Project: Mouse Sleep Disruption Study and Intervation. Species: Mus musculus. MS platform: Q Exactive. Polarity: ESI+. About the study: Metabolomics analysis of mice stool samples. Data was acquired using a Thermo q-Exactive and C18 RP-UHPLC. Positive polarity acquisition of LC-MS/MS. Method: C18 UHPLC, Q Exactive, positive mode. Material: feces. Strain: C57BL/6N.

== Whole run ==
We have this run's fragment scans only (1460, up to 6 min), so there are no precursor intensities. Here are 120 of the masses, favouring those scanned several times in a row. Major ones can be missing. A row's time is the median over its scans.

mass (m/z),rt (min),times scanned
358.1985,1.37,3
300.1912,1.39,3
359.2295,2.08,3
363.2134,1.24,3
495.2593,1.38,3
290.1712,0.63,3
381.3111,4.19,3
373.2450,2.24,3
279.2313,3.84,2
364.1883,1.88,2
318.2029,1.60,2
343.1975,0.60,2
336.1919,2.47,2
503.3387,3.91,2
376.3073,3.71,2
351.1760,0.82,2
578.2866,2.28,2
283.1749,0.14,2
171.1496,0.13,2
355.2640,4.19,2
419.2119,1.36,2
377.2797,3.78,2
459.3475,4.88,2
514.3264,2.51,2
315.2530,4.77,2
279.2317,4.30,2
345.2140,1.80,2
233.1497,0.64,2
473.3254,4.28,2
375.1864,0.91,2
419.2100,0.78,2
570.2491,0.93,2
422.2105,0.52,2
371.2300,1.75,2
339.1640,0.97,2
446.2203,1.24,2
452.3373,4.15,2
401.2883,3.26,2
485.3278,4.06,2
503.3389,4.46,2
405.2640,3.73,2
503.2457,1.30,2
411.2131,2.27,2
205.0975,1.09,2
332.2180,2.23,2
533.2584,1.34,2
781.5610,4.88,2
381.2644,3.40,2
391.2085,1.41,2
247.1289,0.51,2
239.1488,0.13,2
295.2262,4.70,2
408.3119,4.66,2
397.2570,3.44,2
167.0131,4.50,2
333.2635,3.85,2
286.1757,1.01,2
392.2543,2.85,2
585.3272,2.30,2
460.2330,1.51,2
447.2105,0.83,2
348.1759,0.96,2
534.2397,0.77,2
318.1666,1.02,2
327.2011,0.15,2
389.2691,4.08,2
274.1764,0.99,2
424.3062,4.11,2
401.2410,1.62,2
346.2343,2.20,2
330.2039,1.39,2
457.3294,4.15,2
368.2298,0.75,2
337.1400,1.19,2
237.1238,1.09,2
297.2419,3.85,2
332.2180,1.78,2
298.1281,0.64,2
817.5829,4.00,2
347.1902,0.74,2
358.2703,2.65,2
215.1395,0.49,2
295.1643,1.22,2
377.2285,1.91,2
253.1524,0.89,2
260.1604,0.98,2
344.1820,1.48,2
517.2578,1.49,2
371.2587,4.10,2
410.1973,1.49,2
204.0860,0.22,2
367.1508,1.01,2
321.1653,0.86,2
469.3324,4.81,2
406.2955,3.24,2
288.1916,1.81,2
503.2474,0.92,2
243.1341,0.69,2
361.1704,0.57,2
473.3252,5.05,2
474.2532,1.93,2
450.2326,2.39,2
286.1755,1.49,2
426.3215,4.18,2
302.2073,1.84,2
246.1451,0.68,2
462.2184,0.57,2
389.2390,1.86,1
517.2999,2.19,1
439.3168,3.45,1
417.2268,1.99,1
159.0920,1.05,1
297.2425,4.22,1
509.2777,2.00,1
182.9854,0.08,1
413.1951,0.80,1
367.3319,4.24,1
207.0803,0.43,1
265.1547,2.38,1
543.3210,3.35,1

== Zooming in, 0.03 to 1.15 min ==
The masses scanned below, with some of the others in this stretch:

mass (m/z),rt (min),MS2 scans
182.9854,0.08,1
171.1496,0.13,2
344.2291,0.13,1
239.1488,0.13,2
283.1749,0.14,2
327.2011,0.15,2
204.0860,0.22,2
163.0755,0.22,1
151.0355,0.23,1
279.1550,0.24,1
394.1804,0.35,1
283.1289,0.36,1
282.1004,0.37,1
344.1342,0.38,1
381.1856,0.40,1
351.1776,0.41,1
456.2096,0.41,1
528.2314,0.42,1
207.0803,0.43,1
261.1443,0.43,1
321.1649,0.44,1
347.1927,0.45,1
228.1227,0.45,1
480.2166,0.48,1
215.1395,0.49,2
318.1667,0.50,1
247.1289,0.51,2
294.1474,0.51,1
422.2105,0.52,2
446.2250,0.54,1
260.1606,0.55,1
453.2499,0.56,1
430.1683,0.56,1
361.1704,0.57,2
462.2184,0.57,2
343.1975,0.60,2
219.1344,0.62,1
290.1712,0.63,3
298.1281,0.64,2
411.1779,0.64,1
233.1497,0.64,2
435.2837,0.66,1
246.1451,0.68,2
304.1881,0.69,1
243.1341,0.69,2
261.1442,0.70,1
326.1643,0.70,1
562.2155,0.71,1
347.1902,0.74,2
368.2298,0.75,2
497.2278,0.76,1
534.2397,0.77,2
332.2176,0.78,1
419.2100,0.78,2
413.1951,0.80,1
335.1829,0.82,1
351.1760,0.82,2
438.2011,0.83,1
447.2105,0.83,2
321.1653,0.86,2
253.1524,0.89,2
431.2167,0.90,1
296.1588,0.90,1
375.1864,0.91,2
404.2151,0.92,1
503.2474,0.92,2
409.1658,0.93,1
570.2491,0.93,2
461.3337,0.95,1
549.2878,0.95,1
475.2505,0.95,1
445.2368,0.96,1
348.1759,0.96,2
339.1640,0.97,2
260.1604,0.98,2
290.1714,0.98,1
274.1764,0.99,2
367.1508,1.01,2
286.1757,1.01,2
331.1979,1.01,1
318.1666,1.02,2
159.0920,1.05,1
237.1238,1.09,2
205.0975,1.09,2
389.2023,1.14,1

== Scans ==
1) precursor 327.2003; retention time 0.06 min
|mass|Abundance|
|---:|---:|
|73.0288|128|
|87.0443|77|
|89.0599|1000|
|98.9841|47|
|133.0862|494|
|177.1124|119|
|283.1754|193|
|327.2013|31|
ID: C14H30O8, seen as [M+H]+; assigned to heptaethylene glycol, OCCOCCOCCOCCOCCOCCOCCO. (p = 0.99).
Peak assignments:
- 327.2013 C14H31O8+ (precursor)
- 283.1754 C12H27O7+ loss of C2H4O
- 177.1124 C8H17O4+ from *CCOCCOCCOCCO
- 133.0862 C6H13O3+ from *CCOCCOCCO
- 89.0599 C4H9O2+ from *CCOCCO
- 87.0443 C4H7O2+
- 73.0288 C3H5O2+
Structure candidates for C14H30O8 [M+H]+, most likely first:
- heptaethylene glycol, OCCOCCOCCOCCOCCOCCOCCO 0.99
- none of these 0.01

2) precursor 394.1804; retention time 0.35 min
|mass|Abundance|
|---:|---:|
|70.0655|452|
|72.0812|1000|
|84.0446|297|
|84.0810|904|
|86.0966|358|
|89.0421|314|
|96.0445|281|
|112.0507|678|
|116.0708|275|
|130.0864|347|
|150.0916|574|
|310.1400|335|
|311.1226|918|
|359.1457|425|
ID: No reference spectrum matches. Ranked ion formulas (unconfirmed): C19H28N3O4S+, score 0.24. Low-mass fragments fit 116.0708 C5H10NO2+, 86.0966 C5H12N+, 84.0810 C5H10N+, 84.0446 C4H6NO+, 72.0812 C4H10N+, 70.0655 C4H8N+. Commonly read as 86.0966 (leucine or isoleucine immonium), 84.0810 (lysine or pipecolate immonium), 84.0446 (glutamate or glutamine fragment), though other structures fit.

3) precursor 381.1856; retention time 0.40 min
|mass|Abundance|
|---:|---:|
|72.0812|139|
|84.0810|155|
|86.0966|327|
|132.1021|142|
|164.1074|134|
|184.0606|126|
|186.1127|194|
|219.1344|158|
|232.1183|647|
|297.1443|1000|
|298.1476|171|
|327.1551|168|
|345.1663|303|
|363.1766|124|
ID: Ion C15H29N2O9+, likely [M+H]+ of C15H28N2O9; structure open. (p = 0.92).
Peak assignments:
- 363.1766 C15H27N2O8+ loss of H2O
- 345.1663 C15H25N2O7+ loss of 2 H2O
- 327.1551 C15H23N2O6+ loss of 3 H2O
- 297.1443 C14H21N2O5+
- 232.1183 C10H18NO5+
- 219.1344 C9H19N2O4+
- 186.1127 C9H16NO3+
- 184.0606 C8H10NO4+
- 164.1074 C10H14NO+
- 132.1021 C6H14NO2+
- 86.0966 C5H12N+
- 84.0810 C5H10N+
- 72.0812 C4H10N+

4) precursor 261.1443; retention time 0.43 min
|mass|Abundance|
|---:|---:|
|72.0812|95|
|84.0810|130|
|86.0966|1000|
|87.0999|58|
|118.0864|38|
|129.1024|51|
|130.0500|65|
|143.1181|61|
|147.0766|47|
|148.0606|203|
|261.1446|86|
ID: [M+H]+ of Leu-Glu (C11H20N2O5); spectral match. O=C(O)CCC(NC(=O)C(N)CC(C)C)C(=O)O No standard was run, so an isomer is possible.
Peak assignments:
- 261.1446 C11H21N2O5+ (precursor)
- 148.0606 C5H10NO4+
- 147.0766 C5H11N2O3+
- 143.1181 C7H15N2O+
- 130.0500 C5H8NO3+
- 129.1024 C6H13N2O+
- 118.0864 C5H12NO2+
- 86.0966 C5H12N+
- 84.0810 C5H10N+
- 72.0812 C4H10N+

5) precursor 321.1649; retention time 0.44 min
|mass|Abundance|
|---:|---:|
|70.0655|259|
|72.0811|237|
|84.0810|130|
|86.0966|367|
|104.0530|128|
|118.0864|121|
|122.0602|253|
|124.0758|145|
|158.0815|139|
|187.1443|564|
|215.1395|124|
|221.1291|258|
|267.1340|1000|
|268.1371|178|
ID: Ion C13H25N2O7+, likely [M+H]+ of C13H24N2O7; structure open. (p = 0.95).
Peak assignments:
- 267.1340 C13H19N2O4+ loss of 3 H2O
- 221.1291 C12H17N2O2+
- 215.1395 C10H19N2O3+
- 187.1443 C9H19N2O2+
- 158.0815 C7H12NO3+
- 124.0758 C7H10NO+
- 122.0602 C7H8NO+
- 118.0864 C5H12NO2+
- 86.0966 C5H12N+
- 84.0810 C5H10N+
- 72.0811 C4H10N+
- 70.0655 C4H8N+

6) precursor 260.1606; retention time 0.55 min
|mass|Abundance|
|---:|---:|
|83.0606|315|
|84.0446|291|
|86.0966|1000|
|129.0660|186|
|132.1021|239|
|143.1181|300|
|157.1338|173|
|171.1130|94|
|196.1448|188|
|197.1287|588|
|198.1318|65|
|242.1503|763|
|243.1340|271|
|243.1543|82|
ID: Ion C11H22N3O4+, likely [M+H]+ of C11H21N3O4; structure open. (p = 1.00). Likely class: Carboxylic acids and derivatives.
Peak assignments:
- 243.1340 C11H19N2O4+ loss of NH3
- 242.1503 C11H20N3O3+ loss of H2O
- 197.1287 C10H17N2O2+ loss of CH5NO2
- 196.1448 C10H18N3O+ loss of CH2O2 + H2O
- 171.1130 C8H15N2O2+ loss of C3H7NO2
- 157.1338 C8H17N2O+
- 143.1181 C7H15N2O+
- 132.1021 C6H14NO2+
- 129.0660 C5H9N2O2+
- 86.0966 C5H12N+
- 84.0446 C4H6NO+
- 83.0606 C4H7N2+
Structure candidates for C11H21N3O4 [M+H]+, most likely first:
- Gln-Ile, CCC(C)C(NC(=O)C(N)CCC(N)=O)C(=O)O 0.10
- Gln-Leu, CC(C)CC(NC(=O)C(N)CCC(N)=O)C(=O)O 0.06
- none of these 0.84

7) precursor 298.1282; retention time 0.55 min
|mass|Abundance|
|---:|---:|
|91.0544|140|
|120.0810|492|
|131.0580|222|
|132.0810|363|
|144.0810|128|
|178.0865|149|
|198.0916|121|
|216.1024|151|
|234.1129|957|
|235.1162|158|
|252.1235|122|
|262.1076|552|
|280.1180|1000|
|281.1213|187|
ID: Level 3: related to the [M+H]+ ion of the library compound, O=CC(NC(Cc1ccccc1)C(=O)O)C(O)C(O)C(O)CO, with -CH2O (-30.0106 Da). Likely C14H19NO6, observed as [M+H]+. The scaffold is a hypothesis.
Peak assignments:
- 280.1180 C14H18NO5+ loss of H2O
- 262.1076 C14H16NO4+ loss of 2 H2O
- 252.1235 C13H18NO4+ loss of CH2O2
- 234.1129 C13H16NO3+ loss of CH2O2 + H2O
- 216.1024 C13H14NO2+
- 198.0916 C13H12NO+
- 178.0865 C10H12NO2+
- 144.0810 C10H10N+
- 132.0810 C9H10N+
- 91.0544 C7H7+

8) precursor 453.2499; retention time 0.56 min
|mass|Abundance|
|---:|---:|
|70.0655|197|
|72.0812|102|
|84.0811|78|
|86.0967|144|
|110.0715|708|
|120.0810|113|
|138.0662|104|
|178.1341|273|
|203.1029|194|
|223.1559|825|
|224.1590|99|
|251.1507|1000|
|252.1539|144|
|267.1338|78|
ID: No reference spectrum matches. Ranked ion formulas (unconfirmed): C25H33N4O4+, score 0.33. Low-mass fragments fit 138.0662 C6H8N3O+, 86.0967 C5H12N+, 84.0811 C5H10N+, 72.0812 C4H10N+, 70.0655 C4H8N+. Commonly read as 70.0655 (proline immonium), though other structures fit.

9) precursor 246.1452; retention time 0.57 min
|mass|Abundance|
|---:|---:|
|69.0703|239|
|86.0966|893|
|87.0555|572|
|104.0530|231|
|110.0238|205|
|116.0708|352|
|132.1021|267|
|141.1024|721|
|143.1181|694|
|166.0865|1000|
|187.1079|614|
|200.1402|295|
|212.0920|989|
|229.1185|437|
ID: Ion C10H20N3O4+, likely [M+H]+ of C10H19N3O4; structure open. (p = 0.97). Likely class: Carboxylic acids and derivatives.
Peak assignments:
- 229.1185 C10H17N2O4+ loss of NH3
- 200.1402 C9H18N3O2+ loss of CH2O2
- 187.1079 C8H15N2O3+ loss of C2H5NO
- 166.0865 C9H12NO2+
- 143.1181 C7H15N2O+
- 141.1024 C7H13N2O+
- 132.1021 C6H14NO2+
- 116.0708 C5H10NO2+
- 110.0238 C5H4NO2+
- 87.0555 C3H7N2O+
- 86.0966 C5H12N+
- 69.0703 C5H9+
Structure candidates for C10H19N3O4 [M+H]+, most likely first:
- Asparaginyl-Isoleucine, CCC(C)C(NC(=O)C(N)CC(N)=O)C(=O)O 0.18
- Asn-Leu, CC(C)CC(NC(=O)C(N)CC(N)=O)C(=O)O 0.04
- none of these 0.78

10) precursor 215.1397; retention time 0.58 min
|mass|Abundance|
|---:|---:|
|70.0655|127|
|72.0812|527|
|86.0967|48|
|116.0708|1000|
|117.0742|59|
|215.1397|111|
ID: Valylproline, C10H18N2O3, [M+H]+, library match (level 2). SMILES CC(C)C(N)C(=O)N1CCCC1C(=O)O Stereochemistry is not determined.
Peak assignments:
- 215.1397 C10H19N2O3+ (precursor)
- 116.0708 C5H10NO2+ from *N1CCCC1C(=O)O
- 86.0967 C5H12N+
- 72.0812 C4H10N+ valine immonium
- 70.0655 C4H8N+ pyrrolinium (proline/pyrrolidine immonium)

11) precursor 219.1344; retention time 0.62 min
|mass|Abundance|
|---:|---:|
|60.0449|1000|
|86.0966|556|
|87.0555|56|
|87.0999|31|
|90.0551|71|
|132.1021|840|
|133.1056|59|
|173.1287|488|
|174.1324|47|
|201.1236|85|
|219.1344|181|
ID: Putatively Serylleucine (C9H18N2O4, [M+H]+): CC(C)CC(NC(=O)C(N)CO)C(=O)O A positional isomer or stereoisomer could give the same spectrum. Class: Organic acids and derivatives > Carboxylic acids and derivatives.
Peak assignments:
- 219.1344 C9H19N2O4+ (precursor)
- 201.1236 C9H17N2O3+ loss of H2O
- 173.1287 C8H17N2O2+ loss of CH2O2
- 132.1021 C6H14NO2+ loss of C3H5NO2
- 90.0551 C3H8NO2+
- 87.0555 C3H7N2O+
- 86.0966 C5H12N+
- 60.0449 C2H6NO+

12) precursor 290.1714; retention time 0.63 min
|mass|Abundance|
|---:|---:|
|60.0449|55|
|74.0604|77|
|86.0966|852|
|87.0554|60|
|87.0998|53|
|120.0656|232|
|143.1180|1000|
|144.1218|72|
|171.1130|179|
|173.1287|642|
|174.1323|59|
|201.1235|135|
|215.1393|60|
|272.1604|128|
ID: Ion C12H24N3O5+, likely [M+H]+ of C12H23N3O5; structure open. (p = 0.98).
Peak assignments:
- 272.1604 C12H22N3O4+ loss of H2O
- 215.1393 C10H19N2O3+ loss of C2H5NO2
- 201.1235 C9H17N2O3+ loss of C3H7NO2
- 173.1287 C8H17N2O2+
- 171.1130 C8H15N2O2+
- 143.1180 C7H15N2O+
- 87.0554 C3H7N2O+
- 86.0966 C5H12N+
- 74.0604 C3H8NO+
- 60.0449 C2H6NO+
Structure candidates for C12H23N3O5 [M+H]+, most likely first:
- Leu-Ser-Ala, CC(C)CC(N)C(=O)NC(CO)C(=O)NC(C)C(=O)O 0.08
- Ser-Leu-Ala, CC(C)CC(NC(=O)C(N)CO)C(=O)NC(C)C(=O)O 0.07
- Gly-Leu-Thr, CC(C)CC(NC(=O)CN)C(=O)NC(C(=O)O)C(C)O 0.06
- none of these 0.79

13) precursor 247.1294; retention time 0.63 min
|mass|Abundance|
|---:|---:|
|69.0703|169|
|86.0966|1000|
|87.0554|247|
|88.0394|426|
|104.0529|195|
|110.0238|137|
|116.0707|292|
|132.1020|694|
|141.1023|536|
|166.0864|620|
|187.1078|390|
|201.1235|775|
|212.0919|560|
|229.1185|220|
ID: aspartylleucine, C10H18N2O5, [M+H]+, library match (level 2). SMILES CC(C)CC(NC(=O)C(N)CC(=O)O)C(=O)O Stereochemistry is not determined.
Peak assignments:
- 229.1185 C10H17N2O4+ loss of H2O
- 212.0919 C10H14NO4+ loss of H2O + NH3
- 201.1235 C9H17N2O3+ loss of CH2O2
- 187.1078 C8H15N2O3+ loss of C2H4O2
- 166.0864 C9H12NO2+
- 141.1023 C7H13N2O+
- 132.1020 C6H14NO2+
- 116.0707 C5H10NO2+
- 110.0238 C5H4NO2+
- 88.0394 C3H6NO2+
- 87.0554 C3H7N2O+
- 86.0966 C5H12N+
- 69.0703 C5H9+

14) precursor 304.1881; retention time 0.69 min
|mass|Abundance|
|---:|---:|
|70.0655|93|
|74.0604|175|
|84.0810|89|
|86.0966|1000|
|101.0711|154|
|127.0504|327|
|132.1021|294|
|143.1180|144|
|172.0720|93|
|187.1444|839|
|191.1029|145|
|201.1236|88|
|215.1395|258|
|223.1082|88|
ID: Ion C13H26N3O5+, likely [M+H]+ of C13H25N3O5; structure open. (p = 0.94). Likely class: Polypeptides.
Peak assignments:
- 223.1082 C11H15N2O3+
- 215.1395 C10H19N2O3+ loss of C3H7NO2
- 201.1236 C9H17N2O3+
- 191.1029 C7H15N2O4+
- 187.1444 C9H19N2O2+
- 172.0720 C6H10N3O3+
- 143.1180 C7H15N2O+
- 132.1021 C6H14NO2+
- 127.0504 C5H7N2O2+
- 101.0711 C4H9N2O+
- 86.0966 C5H12N+
- 84.0810 C5H10N+
- 74.0604 C3H8NO+
- 70.0655 C4H8N+
Structure candidates for C13H25N3O5 [M+H]+, most likely first:
- Ile-Ala-Thr, CCC(C)C(N)C(=O)NC(C)C(=O)NC(C(=O)O)C(C)O 0.23
- Ile-Thr-Ala, CCC(C)C(N)C(=O)NC(C(=O)NC(C)C(=O)O)C(C)O 0.04
- none of these 0.73

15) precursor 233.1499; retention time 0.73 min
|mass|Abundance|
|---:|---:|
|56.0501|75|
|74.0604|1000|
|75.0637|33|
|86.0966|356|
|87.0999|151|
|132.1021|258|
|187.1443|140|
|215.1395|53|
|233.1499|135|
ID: Composition C10H21N2O4+; not identified further. (p = 1.00). Likely class: Carboxylic acids and derivatives.
Peak assignments:
- 233.1499 C10H21N2O4+ (precursor)
- 215.1395 C10H19N2O3+ loss of H2O
- 187.1443 C9H19N2O2+ loss of CH2O2
- 132.1021 C6H14NO2+
- 86.0966 C5H12N+
- 74.0604 C3H8NO+
- 56.0501 C3H6N+

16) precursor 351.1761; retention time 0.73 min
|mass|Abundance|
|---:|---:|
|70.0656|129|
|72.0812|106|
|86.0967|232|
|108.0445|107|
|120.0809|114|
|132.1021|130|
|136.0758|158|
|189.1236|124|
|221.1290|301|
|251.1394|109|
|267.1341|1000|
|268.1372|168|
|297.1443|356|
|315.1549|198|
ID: Ion C14H27N2O8+, likely [M+H]+ of C14H26N2O8; structure open. (p = 0.87). Likely class: Carboxylic acids and derivatives.
Peak assignments:
- 315.1549 C14H23N2O6+ loss of 2 H2O
- 297.1443 C14H21N2O5+ loss of 3 H2O
- 267.1341 C13H19N2O4+
- 251.1394 C13H19N2O3+
- 221.1290 C12H17N2O2+
- 189.1236 C8H17N2O3+
- 136.0758 C8H10NO+
- 132.1021 C6H14NO2+
- 108.0445 C6H6NO+
- 86.0967 C5H12N+
- 72.0812 C4H10N+
- 70.0656 C4H8N+
Structure candidates for C14H26N2O8 [M+H]+, most likely first:
- CC(C)CC(NC(=O)CNCC(=O)C(O)C(O)C(O)CO)C(=O)O (in silico) 0.10
- CCC(C)C(NC(=O)CNCC(=O)C(O)C(O)C(O)CO)C(=O)O (in silico) 0.03
- none of these 0.87

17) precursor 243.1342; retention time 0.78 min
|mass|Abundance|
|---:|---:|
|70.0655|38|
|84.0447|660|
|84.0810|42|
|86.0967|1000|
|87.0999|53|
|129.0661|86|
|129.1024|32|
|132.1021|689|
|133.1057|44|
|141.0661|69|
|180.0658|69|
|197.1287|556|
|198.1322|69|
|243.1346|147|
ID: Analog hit: Pyroglutamylvaline | CC(C)C(NC(=O)C1CCC(=O)N1)C(=O)O | [M+H]+ | delta +14.0157 | +CH2. Likely C11H18N2O4, observed as [M+H]+. Reads as one more CH2 (methylated form or homolog). The formula is firmer than the structure.
Peak assignments:
- 243.1346 C11H19N2O4+ (precursor)
- 197.1287 C10H17N2O2+ loss of CH2O2
- 132.1021 C6H14NO2+
- 129.0661 C5H9N2O2+
- 86.0967 C5H12N+
- 84.0810 C5H10N+
- 84.0447 C4H6NO+
- 70.0655 C4H8N+

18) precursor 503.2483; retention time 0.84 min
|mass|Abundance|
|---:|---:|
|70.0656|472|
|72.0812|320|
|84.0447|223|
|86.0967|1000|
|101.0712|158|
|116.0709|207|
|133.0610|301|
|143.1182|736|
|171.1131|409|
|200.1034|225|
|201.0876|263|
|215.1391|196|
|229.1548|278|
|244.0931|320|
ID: Ion C20H35N6O9+, likely [M+H]+ of C20H34N6O9; structure open. (p = 0.92).
Peak assignments:
- 244.0931 C9H14N3O5+
- 229.1548 C11H21N2O3+
- 215.1391 C10H19N2O3+
- 200.1034 C8H14N3O3+
- 171.1131 C8H15N2O2+
- 143.1182 C7H15N2O+
- 133.0610 C4H9N2O3+
- 116.0709 C5H10NO2+
- 101.0712 C4H9N2O+
- 86.0967 C5H12N+
- 84.0447 C4H6NO+
- 72.0812 C4H10N+
- 70.0656 C4H8N+

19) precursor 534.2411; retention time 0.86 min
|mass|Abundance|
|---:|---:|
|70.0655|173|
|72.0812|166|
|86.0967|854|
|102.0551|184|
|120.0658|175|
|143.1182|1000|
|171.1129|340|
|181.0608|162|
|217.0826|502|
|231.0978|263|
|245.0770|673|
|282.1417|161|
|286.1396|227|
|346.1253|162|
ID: Ion C21H36N5O11+, likely [M+H]+ of C21H35N5O11; structure open. (p = 0.99). Likely class: Polypeptides.
Peak assignments:
- 346.1253 C13H20N3O8+
- 286.1396 C12H20N3O5+
- 282.1417 C8H20N5O6+
- 245.0770 C9H13N2O6+
- 231.0978 C9H15N2O5+
- 217.0826 C8H13N2O5+
- 181.0608 C8H9N2O3+
- 171.1129 C8H15N2O2+
- 143.1182 C7H15N2O+
- 102.0551 C4H8NO2+
- 86.0967 C5H12N+
- 72.0812 C4H10N+
- 70.0655 C4H8N+

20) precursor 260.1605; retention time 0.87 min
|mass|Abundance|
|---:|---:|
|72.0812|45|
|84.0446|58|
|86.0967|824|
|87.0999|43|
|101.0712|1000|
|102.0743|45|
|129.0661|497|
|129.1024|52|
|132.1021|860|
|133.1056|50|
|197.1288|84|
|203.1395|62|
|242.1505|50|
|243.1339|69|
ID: Ion C11H22N3O4+, likely [M+H]+ of C11H21N3O4; structure open. (p = 1.00). Likely class: Carboxylic acids and derivatives.
Peak assignments:
- 243.1339 C11H19N2O4+ loss of NH3
- 242.1505 C11H20N3O3+ loss of H2O
- 203.1395 C9H19N2O3+ loss of C2H3NO
- 197.1288 C10H17N2O2+ loss of CH5NO2
- 132.1021 C6H14NO2+
- 129.1024 C6H13N2O+
- 129.0661 C5H9N2O2+
- 101.0712 C4H9N2O+
- 86.0967 C5H12N+
- 84.0446 C4H6NO+
- 72.0812 C4H10N+

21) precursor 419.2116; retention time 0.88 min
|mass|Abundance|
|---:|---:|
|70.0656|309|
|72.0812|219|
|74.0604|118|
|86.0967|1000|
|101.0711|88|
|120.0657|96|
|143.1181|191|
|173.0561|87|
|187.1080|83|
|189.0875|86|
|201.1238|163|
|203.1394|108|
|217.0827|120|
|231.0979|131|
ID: Ion C17H31N4O8+, likely [M+H]+ of C17H30N4O8; structure open. (p = 0.95).
Peak assignments:
- 231.0979 C9H15N2O5+
- 217.0827 C8H13N2O5+
- 203.1394 C9H19N2O3+
- 201.1238 C9H17N2O3+
- 189.0875 C7H13N2O4+
- 187.1080 C8H15N2O3+
- 173.0561 C6H9N2O4+
- 143.1181 C7H15N2O+
- 101.0711 C4H9N2O+
- 86.0967 C5H12N+
- 74.0604 C3H8NO+
- 72.0812 C4H10N+
- 70.0656 C4H8N+

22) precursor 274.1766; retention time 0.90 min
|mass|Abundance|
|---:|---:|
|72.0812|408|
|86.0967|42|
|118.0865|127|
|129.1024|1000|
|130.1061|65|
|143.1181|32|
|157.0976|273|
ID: Ion C12H24N3O4+, likely [M+H]+ of C12H23N3O4; structure open. (p = 1.00).
Peak assignments:
- 157.0976 C7H13N2O2+
- 129.1024 C6H13N2O+
- 118.0865 C5H12NO2+
- 86.0967 C5H12N+
- 72.0812 C4H10N+
Structure candidates for C12H23N3O4 [M+H]+, most likely first:
- Gly-Val-Val, CC(C)C(NC(=O)C(NC(=O)CN)C(C)C)C(=O)O 0.45
- Val-Gly-Val, CC(C)C(N)C(=O)NCC(=O)NC(C(=O)O)C(C)C 0.05
- none of these 0.50

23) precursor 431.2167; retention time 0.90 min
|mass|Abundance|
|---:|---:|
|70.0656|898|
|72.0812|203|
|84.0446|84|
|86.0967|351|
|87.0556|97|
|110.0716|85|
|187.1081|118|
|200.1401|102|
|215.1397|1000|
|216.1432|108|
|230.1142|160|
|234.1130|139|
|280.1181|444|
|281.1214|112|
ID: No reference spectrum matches. Ranked ion formulas (unconfirmed): C23H31N2O6+, score 0.23. Low-mass fragments fit 87.0556 C3H7N2O+, 86.0967 C5H12N+, 84.0446 C4H6NO+, 72.0812 C4H10N+, 70.0656 C4H8N+. Commonly read as 86.0967 (leucine or isoleucine immonium), 70.0656 (proline immonium), though other structures fit.

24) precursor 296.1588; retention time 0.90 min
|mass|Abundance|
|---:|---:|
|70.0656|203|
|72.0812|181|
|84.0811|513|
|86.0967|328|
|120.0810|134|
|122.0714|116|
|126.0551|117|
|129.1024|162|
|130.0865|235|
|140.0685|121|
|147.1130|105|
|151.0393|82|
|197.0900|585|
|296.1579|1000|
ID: Ion C12H23N3NaO4+, likely [M+Na]+ of C12H23N3O4; structure open. (p = 0.74).
Peak assignments:
- 296.1579 C12H23N3NaO4+ (precursor)
- 197.0900 C7H14N2NaO3+ loss of C5H9NO
- 151.0393 C8H7O3+
- 147.1130 C6H15N2O2+
- 140.0685 C5H11NNaO2+
- 130.0865 C6H12NO2+
- 129.1024 C6H13N2O+
- 126.0551 C6H8NO2+
- 122.0714 C6H8N3+
- 86.0967 C5H12N+
- 84.0811 C5H10N+
- 72.0812 C4H10N+
- 70.0656 C4H8N+

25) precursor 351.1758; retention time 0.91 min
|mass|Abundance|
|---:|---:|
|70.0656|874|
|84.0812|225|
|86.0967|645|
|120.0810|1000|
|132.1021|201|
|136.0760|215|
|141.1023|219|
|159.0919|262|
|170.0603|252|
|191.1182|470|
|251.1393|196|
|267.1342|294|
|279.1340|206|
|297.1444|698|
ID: Best ion formula, uncertain: C14H27N2O8+. (p = 0.57).
Peak assignments:
- 297.1444 C14H21N2O5+ loss of 3 H2O
- 279.1340 C14H19N2O4+
- 267.1342 C13H19N2O4+
- 251.1393 C13H19N2O3+
- 191.1182 C11H15N2O+
- 170.0603 C11H8NO+
- 159.0919 C10H11N2+
- 141.1023 C7H13N2O+
- 136.0760 C8H10NO+
- 132.1021 C6H14NO2+
- 86.0967 C5H12N+
- 84.0812 C5H10N+
- 70.0656 C4H8N+

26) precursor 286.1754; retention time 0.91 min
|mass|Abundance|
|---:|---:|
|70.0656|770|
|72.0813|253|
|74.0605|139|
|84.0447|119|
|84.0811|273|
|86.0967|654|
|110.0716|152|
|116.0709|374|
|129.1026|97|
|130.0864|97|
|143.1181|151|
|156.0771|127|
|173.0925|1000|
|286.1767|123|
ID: Ion C13H24N3O4+, likely [M+H]+ of C13H23N3O4; structure open. (p = 0.98).
Peak assignments:
- 286.1767 C13H24N3O4+ (precursor)
- 173.0925 C7H13N2O3+
- 156.0771 C6H10N3O2+
- 143.1181 C7H15N2O+
- 130.0864 C6H12NO2+
- 129.1026 C6H13N2O+
- 116.0709 C5H10NO2+
- 110.0716 C5H8N3+
- 86.0967 C5H12N+
- 84.0811 C5H10N+
- 84.0447 C4H6NO+
- 74.0605 C3H8NO+
- 72.0813 C4H10N+
- 70.0656 C4H8N+
Structure candidates for C13H23N3O4 [M+H]+, most likely first:
- Ile-Gly-Pro, CCC(C)C(N)C(=O)NCC(=O)N1CCCC1C(=O)O 0.10
- CC(C)CC(N)C(=O)NCC(=O)N1CCCC1C(=O)O 0.08
- none of these 0.82

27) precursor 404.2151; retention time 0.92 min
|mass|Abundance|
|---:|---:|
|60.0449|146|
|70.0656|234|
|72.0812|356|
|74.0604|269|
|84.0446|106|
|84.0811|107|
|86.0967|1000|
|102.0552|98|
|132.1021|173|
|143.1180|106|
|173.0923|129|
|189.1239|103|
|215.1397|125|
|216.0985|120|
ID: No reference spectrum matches. Ranked ion formulas (unconfirmed): C16H30N5O7+, score 0.20. Low-mass fragments fit 173.0923 C7H13N2O3+, 102.0552 C4H8NO2+, 86.0967 C5H12N+, 84.0811 C5H10N+, 84.0446 C4H6NO+, 74.0604 C3H8NO+, 72.0812 C4H10N+, 70.0656 C4H8N+, 60.0449 C2H6NO+. Commonly read as 86.0967 (leucine or isoleucine immonium), 70.0656 (proline immonium), though other structures fit.

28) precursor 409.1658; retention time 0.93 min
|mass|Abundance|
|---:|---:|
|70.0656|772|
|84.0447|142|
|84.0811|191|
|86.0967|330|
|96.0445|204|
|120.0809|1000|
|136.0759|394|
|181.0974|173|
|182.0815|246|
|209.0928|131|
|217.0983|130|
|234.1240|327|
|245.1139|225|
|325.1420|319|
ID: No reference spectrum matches. No confident formula. Low-mass fragments fit 136.0759 C8H10NO+, 86.0967 C5H12N+, 84.0811 C5H10N+, 84.0447 C4H6NO+, 70.0656 C4H8N+. Commonly read as 136.0759 (tyrosine immonium), 86.0967 (leucine or isoleucine immonium), 84.0811 (lysine or pipecolate immonium), though other structures fit.

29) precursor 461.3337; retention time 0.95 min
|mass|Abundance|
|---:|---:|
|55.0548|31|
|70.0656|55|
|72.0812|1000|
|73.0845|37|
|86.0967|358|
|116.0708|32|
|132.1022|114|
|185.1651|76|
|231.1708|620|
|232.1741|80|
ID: Composition C22H45N4O6+; not identified further. (p = 0.98). Likely class: Carboxylic acids and derivatives.
Peak assignments:
- 231.1708 C11H23N2O3+
- 185.1651 C10H21N2O+
- 132.1022 C6H14NO2+
- 86.0967 C5H12N+
- 72.0812 C4H10N+
- 70.0656 C4H8N+

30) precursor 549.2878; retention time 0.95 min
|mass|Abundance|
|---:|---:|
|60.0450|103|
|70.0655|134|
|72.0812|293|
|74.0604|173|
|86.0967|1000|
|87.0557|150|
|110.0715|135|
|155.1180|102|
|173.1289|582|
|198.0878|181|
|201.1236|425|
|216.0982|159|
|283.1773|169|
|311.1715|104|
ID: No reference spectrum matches. No confident formula. Low-mass fragments fit 87.0557 C3H7N2O+, 86.0967 C5H12N+, 74.0604 C3H8NO+, 72.0812 C4H10N+, 70.0655 C4H8N+, 60.0450 C2H6NO+. Commonly read as 86.0967 (leucine or isoleucine immonium), though other structures fit.

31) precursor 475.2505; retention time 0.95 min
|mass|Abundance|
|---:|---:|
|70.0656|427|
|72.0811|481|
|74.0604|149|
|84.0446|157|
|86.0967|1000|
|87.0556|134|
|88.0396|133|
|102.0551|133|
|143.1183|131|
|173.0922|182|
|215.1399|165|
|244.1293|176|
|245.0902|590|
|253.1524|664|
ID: Best ion formula, uncertain: C18H39N2O12+. This ion alone may not settle the call. (p = 0.58).
Peak assignments:
- 245.0902 C10H15NO6+•
- 215.1399 C10H19N2O3+
- 173.0922 C7H13N2O3+
- 143.1183 C7H15N2O+
- 102.0551 C4H8NO2+
- 88.0396 C3H6NO2+
- 87.0556 C3H7N2O+
- 86.0967 C5H12N+
- 84.0446 C4H6NO+
- 74.0604 C3H8NO+
- 72.0811 C4H10N+
- 70.0656 C4H8N+

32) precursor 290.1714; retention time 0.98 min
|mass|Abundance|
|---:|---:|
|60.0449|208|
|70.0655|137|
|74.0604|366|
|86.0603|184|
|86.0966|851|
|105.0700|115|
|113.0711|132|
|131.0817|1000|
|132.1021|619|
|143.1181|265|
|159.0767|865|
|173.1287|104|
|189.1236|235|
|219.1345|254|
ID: Ion C12H24N3O5+, likely [M+H]+ of C12H23N3O5; structure open. (p = 0.98). Likely class: Carboxylic acids and derivatives.
Peak assignments:
- 219.1345 C9H19N2O4+ loss of C3H5NO
- 189.1236 C8H17N2O3+
- 173.1287 C8H17N2O2+
- 159.0767 C6H11N2O3+
- 143.1181 C7H15N2O+
- 132.1021 C6H14NO2+
- 131.0817 C5H11N2O2+
- 113.0711 C5H9N2O+
- 105.0700 C8H9+
- 86.0966 C5H12N+
- 86.0603 C4H8NO+
- 74.0604 C3H8NO+
- 70.0655 C4H8N+
- 60.0449 C2H6NO+
Structure candidates for C12H23N3O5 [M+H]+, most likely first:
- Thr-Gly-Leu, CC(C)CC(NC(=O)CNC(=O)C(N)C(C)O)C(=O)O 0.29
- Thr-Gly-Ile, CCC(C)C(NC(=O)CNC(=O)C(N)C(C)O)C(=O)O 0.13
- none of these 0.58

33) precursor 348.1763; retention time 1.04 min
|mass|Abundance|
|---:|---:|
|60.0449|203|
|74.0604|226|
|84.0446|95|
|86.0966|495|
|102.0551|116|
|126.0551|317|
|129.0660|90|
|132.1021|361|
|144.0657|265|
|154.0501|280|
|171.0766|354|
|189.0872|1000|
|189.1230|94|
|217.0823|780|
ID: Ion C14H26N3O7+, likely [M+H]+ of C14H25N3O7; structure open. (p = 0.97).
Peak assignments:
- 217.0823 C8H13N2O5+
- 189.1230 C8H17N2O3+
- 189.0872 C7H13N2O4+
- 171.0766 C7H11N2O3+
- 154.0501 C7H8NO3+
- 144.0657 C6H10NO3+
- 132.1021 C6H14NO2+
- 129.0660 C5H9N2O2+
- 126.0551 C6H8NO2+
- 102.0551 C4H8NO2+
- 86.0966 C5H12N+
- 84.0446 C4H6NO+
- 74.0604 C3H8NO+
- 60.0449 C2H6NO+

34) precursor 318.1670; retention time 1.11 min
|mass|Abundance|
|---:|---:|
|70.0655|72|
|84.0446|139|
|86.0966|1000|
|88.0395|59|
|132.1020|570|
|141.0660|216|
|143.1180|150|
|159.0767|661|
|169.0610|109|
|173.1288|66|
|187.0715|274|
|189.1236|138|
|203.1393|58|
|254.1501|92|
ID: Ion C13H24N3O6+, likely [M+H]+ of C13H23N3O6; structure open. (p = 0.97). Likely class: Carboxylic acids and derivatives.
Peak assignments:
- 254.1501 C12H20N3O3+ loss of CH2O2 + H2O
- 203.1393 C9H19N2O3+
- 189.1236 C8H17N2O3+
- 187.0715 C7H11N2O4+
- 173.1288 C8H17N2O2+
- 169.0610 C7H9N2O3+
- 159.0767 C6H11N2O3+
- 143.1180 C7H15N2O+
- 141.0660 C6H9N2O2+
- 132.1020 C6H14NO2+
- 88.0395 C3H6NO2+
- 86.0966 C5H12N+
- 84.0446 C4H6NO+
- 70.0655 C4H8N+
Structure candidates for C13H23N3O6 [M+H]+, most likely first:
- Glu-Gly-Leu, CC(C)CC(NC(=O)CNC(=O)C(N)CCC(=O)O)C(=O)O 0.16
- Glu-Gly-Ile, CCC(C)C(NC(=O)CNC(=O)C(N)CCC(=O)O)C(=O)O 0.08
- none of these 0.76

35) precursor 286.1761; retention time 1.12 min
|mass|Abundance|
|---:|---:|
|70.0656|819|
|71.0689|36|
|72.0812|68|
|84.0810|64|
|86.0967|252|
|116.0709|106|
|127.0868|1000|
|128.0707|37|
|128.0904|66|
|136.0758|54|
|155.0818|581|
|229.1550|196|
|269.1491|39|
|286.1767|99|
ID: Ion C13H24N3O4+, likely [M+H]+ of C13H23N3O4; structure open. (p = 0.97).
Peak assignments:
- 286.1767 C13H24N3O4+ (precursor)
- 229.1550 C11H21N2O3+ loss of C2H3NO
- 155.0818 C7H11N2O2+
- 136.0758 C8H10NO+
- 127.0868 C6H11N2O+
- 116.0709 C5H10NO2+
- 86.0967 C5H12N+
- 84.0810 C5H10N+
- 72.0812 C4H10N+
- 70.0656 C4H8N+
Structure candidates for C13H23N3O4 [M+H]+, most likely first:
- Gly-Pro-Ile, CCC(C)C(NC(=O)C1CCCN1C(=O)CN)C(=O)O 0.15
- Gly-Pro-Leu, CC(C)CC(NC(=O)C1CCCN1C(=O)CN)C(=O)O 0.10
- none of these 0.75

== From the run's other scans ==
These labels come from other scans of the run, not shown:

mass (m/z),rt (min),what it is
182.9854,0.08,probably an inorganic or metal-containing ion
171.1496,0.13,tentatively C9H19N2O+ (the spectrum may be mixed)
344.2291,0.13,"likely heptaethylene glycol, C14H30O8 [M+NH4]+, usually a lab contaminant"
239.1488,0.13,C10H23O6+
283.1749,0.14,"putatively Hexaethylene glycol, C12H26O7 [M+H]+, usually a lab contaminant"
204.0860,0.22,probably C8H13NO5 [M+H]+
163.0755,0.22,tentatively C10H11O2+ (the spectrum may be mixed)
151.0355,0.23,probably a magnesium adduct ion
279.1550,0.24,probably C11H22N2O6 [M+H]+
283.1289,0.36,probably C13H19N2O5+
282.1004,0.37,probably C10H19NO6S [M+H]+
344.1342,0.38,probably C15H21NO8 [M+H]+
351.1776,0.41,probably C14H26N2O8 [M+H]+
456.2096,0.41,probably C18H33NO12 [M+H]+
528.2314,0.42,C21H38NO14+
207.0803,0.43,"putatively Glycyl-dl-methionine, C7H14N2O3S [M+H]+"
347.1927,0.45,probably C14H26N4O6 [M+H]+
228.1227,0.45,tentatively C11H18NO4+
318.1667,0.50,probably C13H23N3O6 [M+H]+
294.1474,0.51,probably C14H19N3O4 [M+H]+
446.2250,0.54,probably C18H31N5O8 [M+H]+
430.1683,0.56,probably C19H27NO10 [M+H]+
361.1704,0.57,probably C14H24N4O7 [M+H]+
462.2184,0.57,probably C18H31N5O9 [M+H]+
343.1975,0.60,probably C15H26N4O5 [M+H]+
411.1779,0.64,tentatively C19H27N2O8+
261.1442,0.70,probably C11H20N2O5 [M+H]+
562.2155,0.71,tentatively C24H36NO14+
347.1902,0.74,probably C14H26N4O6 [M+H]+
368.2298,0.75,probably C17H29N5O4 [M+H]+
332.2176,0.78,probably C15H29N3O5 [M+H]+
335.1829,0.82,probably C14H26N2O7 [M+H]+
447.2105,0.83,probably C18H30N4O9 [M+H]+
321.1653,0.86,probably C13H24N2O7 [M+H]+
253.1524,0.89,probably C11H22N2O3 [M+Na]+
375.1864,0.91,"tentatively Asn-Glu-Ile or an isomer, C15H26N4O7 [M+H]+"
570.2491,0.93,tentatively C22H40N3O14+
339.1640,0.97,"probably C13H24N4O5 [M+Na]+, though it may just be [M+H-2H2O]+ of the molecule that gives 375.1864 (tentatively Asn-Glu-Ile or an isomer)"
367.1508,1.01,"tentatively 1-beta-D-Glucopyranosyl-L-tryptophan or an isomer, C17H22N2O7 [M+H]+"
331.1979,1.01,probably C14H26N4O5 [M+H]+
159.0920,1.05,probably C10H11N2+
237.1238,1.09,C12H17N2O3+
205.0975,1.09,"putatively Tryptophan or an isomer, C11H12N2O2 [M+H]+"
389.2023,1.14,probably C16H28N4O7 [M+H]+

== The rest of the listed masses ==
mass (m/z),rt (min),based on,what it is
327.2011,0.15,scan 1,"heptaethylene glycol, C14H30O8 [M+H]+, usually a lab contaminant"
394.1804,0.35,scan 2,no label
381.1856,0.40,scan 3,probably C15H28N2O9 [M+H]+
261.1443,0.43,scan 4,"putatively Leu-Glu or an isomer, C11H20N2O5 [M+H]+"
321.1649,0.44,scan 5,probably C13H24N2O7 [M+H]+
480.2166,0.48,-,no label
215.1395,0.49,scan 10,"putatively Valylproline, C10H18N2O3 [M+H]+"
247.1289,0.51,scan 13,"putatively aspartylleucine or an isomer, C10H18N2O5 [M+H]+"
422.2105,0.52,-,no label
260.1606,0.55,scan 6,probably C11H21N3O4 [M+H]+
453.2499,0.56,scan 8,no label
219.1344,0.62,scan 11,"putatively Serylleucine or an isomer, C9H18N2O4 [M+H]+"
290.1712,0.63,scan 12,probably C12H23N3O5 [M+H]+
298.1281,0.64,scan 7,probably C14H19NO6 [M+H]+
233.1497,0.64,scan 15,C10H21N2O4+
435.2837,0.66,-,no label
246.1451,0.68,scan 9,probably C10H19N3O4 [M+H]+
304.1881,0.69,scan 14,probably C13H25N3O5 [M+H]+
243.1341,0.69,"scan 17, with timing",probably [M+H-H2O]+ of the molecule that gives 261.1442 (C11H20N2O5)
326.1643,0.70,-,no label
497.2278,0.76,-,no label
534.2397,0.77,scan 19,probably C21H35N5O11 [M+H]+
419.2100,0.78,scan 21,probably C17H30N4O8 [M+H]+
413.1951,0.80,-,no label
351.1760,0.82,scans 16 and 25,probably C14H26N2O8 [M+H]+
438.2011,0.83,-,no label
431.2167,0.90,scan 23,no label
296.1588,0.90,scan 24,probably C12H23N3O4 [M+Na]+
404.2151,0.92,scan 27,no label
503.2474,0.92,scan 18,probably C20H34N6O9 [M+H]+
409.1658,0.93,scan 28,no label
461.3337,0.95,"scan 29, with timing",probably [2M+H]+ of the molecule that gives 253.1524 (C11H22N2O3)
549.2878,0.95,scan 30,no label
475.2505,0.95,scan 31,tentatively C18H39N2O12+
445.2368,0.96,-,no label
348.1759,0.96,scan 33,probably C14H25N3O7 [M+H]+
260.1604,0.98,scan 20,probably C11H21N3O4 [M+H]+
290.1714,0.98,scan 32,probably C12H23N3O5 [M+H]+
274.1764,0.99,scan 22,probably C12H23N3O4 [M+H]+
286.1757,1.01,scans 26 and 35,probably C13H23N3O4 [M+H]+
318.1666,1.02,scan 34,probably C13H23N3O6 [M+H]+

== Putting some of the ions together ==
- At 0.70 min, 2 masses probably come from one molecule, C11H20N2O5: 261.1442 [M+H]+ and 243.1341 [M+H-H2O]+.
- At 0.89 min, 2 masses probably come from one molecule, C11H22N2O3: 253.1524 [M+Na]+ and 461.3337 [2M+H]+.